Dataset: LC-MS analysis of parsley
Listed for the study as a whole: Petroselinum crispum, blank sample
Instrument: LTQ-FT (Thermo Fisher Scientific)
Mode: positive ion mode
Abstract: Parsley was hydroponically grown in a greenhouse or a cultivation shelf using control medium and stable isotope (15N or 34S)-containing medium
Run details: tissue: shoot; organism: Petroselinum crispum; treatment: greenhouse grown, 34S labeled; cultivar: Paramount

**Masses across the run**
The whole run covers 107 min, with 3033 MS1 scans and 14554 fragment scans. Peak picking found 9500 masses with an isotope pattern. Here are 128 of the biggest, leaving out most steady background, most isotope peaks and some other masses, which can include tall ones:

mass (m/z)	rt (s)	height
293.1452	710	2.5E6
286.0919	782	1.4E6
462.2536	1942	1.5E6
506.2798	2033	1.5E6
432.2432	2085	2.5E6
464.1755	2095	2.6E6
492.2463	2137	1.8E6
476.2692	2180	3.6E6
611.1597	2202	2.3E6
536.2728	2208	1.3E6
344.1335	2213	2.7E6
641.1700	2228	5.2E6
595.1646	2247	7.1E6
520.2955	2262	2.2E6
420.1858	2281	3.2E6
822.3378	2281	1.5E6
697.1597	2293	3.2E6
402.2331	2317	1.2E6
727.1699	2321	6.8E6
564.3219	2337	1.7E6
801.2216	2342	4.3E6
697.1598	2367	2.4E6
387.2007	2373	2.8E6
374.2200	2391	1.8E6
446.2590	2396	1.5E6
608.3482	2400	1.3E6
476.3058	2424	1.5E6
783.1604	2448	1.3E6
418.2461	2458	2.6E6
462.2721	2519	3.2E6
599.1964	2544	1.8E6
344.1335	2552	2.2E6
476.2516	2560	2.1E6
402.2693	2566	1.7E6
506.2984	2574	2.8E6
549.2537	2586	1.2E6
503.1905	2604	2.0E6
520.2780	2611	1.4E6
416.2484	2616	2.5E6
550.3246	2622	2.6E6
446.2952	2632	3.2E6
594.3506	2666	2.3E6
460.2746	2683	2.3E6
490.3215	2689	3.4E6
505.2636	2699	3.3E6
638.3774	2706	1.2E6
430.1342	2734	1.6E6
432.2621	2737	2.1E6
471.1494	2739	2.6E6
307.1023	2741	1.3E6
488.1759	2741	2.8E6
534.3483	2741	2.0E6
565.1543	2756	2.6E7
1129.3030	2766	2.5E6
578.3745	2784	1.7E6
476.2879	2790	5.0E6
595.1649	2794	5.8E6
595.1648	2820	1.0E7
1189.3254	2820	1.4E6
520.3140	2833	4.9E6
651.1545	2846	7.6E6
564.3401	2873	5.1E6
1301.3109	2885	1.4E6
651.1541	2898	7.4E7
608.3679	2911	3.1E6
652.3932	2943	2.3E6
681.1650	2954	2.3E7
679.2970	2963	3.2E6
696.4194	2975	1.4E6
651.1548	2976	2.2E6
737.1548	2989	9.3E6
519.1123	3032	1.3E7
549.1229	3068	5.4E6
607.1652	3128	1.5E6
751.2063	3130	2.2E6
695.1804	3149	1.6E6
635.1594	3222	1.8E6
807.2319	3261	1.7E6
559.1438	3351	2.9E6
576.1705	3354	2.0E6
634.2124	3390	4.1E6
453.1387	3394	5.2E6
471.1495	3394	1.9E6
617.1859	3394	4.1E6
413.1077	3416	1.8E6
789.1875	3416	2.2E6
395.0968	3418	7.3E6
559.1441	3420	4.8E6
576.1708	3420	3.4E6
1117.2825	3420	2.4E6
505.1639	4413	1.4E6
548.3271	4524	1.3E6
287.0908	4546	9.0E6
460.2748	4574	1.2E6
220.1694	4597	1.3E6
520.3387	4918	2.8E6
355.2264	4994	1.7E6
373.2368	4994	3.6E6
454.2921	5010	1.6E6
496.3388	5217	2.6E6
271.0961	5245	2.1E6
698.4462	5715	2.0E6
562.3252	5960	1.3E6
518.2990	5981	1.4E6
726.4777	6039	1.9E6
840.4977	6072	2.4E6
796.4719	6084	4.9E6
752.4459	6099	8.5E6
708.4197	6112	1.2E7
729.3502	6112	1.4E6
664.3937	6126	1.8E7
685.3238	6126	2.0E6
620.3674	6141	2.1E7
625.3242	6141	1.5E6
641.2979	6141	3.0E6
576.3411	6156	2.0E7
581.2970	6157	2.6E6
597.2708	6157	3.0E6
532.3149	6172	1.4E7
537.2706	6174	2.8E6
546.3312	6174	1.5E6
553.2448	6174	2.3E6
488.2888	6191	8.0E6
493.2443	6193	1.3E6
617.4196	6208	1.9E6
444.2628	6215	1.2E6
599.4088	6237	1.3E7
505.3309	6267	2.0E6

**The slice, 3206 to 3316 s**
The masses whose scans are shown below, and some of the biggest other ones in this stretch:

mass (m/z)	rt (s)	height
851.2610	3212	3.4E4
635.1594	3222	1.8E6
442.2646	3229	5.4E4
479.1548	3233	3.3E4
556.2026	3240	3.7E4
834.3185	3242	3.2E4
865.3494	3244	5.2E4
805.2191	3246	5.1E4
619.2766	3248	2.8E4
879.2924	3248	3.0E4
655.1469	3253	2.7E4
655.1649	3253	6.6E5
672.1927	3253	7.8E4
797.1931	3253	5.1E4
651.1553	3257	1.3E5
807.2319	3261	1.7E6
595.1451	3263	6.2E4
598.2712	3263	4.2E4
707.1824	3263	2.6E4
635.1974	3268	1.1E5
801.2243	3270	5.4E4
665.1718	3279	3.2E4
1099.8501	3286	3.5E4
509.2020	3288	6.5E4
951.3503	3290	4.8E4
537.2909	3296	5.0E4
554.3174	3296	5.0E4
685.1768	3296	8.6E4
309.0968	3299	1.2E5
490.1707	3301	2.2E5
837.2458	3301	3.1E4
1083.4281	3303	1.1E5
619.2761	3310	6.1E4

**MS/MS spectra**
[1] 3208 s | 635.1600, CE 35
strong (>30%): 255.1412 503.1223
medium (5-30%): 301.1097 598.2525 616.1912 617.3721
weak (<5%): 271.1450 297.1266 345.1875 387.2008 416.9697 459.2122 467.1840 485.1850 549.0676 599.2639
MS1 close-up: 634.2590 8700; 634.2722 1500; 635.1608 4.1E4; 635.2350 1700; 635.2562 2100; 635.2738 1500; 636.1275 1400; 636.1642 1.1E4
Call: Ion formula C29H31O16+; adduct and structure open. A better scan would help confirm this. Much of the strong signal is not assigned to this ion.

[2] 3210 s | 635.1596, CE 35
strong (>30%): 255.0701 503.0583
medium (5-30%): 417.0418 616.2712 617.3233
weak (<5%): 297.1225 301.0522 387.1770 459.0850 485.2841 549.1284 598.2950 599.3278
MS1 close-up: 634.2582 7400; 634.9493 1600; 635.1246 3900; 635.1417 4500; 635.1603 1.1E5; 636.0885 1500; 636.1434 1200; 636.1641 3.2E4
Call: Ion C29H31O16+, likely [M+H]+ of C29H30O16; structure open. A better scan would help confirm this.
Peak formulas, by exact mass: 255.0701: C8H15O9+

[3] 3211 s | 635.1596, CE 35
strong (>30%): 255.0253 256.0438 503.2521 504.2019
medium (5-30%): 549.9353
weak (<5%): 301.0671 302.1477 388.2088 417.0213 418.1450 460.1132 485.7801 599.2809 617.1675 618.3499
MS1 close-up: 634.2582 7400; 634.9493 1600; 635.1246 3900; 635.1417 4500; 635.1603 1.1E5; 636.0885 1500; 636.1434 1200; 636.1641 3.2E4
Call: Ion formula C29H31O16+; adduct and structure open. A better scan would help confirm this. Much of the strong signal is not assigned to this ion.

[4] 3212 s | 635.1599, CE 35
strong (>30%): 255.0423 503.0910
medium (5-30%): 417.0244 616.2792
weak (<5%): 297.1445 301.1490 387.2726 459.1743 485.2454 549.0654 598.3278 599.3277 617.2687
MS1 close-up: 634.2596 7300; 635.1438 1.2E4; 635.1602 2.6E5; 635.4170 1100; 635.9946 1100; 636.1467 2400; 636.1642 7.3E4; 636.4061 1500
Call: Ion formula C29H31O16+; adduct and structure open. A better scan would help confirm this.

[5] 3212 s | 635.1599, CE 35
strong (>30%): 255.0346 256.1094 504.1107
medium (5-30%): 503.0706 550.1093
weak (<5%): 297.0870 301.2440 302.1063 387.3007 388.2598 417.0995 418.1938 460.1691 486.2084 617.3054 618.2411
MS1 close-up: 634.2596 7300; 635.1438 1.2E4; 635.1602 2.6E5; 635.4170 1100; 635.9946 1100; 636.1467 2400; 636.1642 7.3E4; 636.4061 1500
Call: Ion C29H31O16+, likely [M+H]+ of C29H30O16; structure open. A better scan would help confirm this.
Peak formulas, by exact mass: 255.0346: C7H11O10+ | 256.1094: C16H16O3+• | 504.1107: C20H24O15+•

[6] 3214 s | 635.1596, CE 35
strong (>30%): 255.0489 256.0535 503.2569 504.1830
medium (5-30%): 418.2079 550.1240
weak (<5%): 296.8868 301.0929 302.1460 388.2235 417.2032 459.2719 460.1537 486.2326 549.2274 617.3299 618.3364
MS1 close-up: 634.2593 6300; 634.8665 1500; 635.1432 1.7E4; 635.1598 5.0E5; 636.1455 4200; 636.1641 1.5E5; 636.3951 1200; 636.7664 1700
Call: Ion formula C29H31O16+; adduct and structure open. A better scan would help confirm this.

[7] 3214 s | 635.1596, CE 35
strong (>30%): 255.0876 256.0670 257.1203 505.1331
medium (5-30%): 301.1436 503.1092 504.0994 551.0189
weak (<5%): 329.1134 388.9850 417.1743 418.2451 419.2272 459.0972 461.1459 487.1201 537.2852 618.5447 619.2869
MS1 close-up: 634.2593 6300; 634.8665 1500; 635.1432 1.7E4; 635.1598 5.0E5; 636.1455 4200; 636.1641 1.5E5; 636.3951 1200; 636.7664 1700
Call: Ion formula C29H31O16+; adduct and structure open. A better scan would help confirm this.

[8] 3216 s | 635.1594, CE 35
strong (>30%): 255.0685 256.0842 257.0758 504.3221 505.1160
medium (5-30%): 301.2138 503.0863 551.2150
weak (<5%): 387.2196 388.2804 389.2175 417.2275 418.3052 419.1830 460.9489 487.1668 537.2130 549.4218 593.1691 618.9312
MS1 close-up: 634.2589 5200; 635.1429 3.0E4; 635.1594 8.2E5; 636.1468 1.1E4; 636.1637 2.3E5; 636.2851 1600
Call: Ion formula C29H31O16+; adduct and structure open. A better scan would help confirm this.

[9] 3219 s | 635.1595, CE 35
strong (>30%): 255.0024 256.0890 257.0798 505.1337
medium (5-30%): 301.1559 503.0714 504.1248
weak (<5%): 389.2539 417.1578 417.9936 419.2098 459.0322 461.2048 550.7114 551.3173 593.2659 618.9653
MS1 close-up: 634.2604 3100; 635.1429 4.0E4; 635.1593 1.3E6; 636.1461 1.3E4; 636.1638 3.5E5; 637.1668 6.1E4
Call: Ion C29H31O16+, likely [M+H]+ of C29H30O16; structure open. A better scan would help confirm this.
Peak formulas, by exact mass: 256.0890: C19H12O+• | 257.0798: C15H13O4+ | 504.1248: C24H24O12+• | 505.1337: C24H25O12+ (C5H6O4 lost)

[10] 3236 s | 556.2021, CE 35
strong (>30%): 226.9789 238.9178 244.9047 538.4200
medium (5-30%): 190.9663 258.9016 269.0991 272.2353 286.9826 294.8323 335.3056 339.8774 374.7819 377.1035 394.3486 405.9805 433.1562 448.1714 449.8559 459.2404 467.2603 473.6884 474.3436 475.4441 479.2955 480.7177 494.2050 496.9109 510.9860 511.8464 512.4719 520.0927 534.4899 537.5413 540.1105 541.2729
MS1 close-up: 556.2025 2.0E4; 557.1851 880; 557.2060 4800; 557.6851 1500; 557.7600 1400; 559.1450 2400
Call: Best ion formula, uncertain: C25H34NO13+. Much of the strong signal is not assigned to this ion.

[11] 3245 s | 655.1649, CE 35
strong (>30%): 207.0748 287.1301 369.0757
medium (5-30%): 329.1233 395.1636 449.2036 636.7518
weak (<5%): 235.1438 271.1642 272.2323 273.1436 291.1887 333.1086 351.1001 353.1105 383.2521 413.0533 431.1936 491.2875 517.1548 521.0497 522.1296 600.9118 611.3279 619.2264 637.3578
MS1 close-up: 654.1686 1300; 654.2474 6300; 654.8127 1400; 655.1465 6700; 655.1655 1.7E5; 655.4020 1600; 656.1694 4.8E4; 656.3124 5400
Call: Best ion formula, uncertain: C32H31O15+. A better scan would help confirm this.

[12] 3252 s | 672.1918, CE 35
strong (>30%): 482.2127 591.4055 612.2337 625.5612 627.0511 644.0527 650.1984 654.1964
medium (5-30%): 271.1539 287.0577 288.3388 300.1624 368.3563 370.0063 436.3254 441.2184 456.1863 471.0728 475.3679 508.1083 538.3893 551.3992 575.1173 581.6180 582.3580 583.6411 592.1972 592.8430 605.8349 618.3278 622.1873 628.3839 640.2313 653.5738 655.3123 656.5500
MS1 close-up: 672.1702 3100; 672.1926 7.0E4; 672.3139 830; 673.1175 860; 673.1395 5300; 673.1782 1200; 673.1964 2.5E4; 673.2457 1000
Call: Best ion formula, uncertain: C32H34NO15+. This ion alone may not settle the call. Much of the strong signal is not assigned to this ion.

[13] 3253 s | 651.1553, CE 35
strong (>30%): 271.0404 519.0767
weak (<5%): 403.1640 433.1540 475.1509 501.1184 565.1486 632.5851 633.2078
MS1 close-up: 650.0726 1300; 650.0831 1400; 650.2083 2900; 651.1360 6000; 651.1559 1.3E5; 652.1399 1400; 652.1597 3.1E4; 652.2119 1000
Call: Ion formula C29H31O17+; adduct and structure open. A better scan would help confirm this.

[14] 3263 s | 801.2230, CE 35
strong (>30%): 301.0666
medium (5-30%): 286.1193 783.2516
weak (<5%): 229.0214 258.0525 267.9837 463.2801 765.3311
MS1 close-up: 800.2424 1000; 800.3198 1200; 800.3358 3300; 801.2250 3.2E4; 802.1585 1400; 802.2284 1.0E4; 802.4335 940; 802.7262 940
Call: Best ion formula, uncertain: C38H41O19+.

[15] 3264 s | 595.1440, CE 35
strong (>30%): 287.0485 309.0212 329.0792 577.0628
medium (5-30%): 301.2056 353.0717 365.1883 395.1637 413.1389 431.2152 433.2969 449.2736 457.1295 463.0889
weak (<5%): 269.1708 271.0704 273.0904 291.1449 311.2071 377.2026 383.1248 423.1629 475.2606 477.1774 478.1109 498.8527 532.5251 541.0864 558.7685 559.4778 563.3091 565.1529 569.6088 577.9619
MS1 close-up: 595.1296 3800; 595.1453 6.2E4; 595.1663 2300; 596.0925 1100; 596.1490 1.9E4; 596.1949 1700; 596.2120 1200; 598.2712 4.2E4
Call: Best ion formula, uncertain: C30H27O13+.

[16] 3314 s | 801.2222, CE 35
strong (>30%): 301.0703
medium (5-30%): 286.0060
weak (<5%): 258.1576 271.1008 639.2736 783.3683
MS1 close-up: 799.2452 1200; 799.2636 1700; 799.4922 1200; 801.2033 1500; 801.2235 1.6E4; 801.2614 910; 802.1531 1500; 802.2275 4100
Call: Best ion formula, uncertain: C38H41O19+.
Peak formulas, by exact mass: 301.0703: C16H13O6+

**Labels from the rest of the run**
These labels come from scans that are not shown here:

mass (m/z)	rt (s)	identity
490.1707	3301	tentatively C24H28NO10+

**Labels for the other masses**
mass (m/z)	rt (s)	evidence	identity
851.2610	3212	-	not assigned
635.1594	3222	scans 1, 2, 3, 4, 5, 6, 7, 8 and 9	probably C29H30O16 [M+H]+
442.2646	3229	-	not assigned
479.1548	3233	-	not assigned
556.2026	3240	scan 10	tentatively C25H34NO13+ (the spectrum may be mixed)
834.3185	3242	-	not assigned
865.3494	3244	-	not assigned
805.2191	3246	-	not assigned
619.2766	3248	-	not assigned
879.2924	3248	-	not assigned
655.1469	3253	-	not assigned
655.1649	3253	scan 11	tentatively C32H31O15+
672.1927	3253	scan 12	tentatively C32H34NO15+ (the spectrum may be mixed)
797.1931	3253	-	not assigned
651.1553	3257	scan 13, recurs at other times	probably C29H31O17+ (perhaps background, or a peak's tail)
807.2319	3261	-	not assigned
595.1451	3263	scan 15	tentatively C30H27O13+
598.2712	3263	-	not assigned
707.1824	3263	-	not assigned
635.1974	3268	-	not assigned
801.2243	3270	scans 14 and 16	tentatively C38H41O19+
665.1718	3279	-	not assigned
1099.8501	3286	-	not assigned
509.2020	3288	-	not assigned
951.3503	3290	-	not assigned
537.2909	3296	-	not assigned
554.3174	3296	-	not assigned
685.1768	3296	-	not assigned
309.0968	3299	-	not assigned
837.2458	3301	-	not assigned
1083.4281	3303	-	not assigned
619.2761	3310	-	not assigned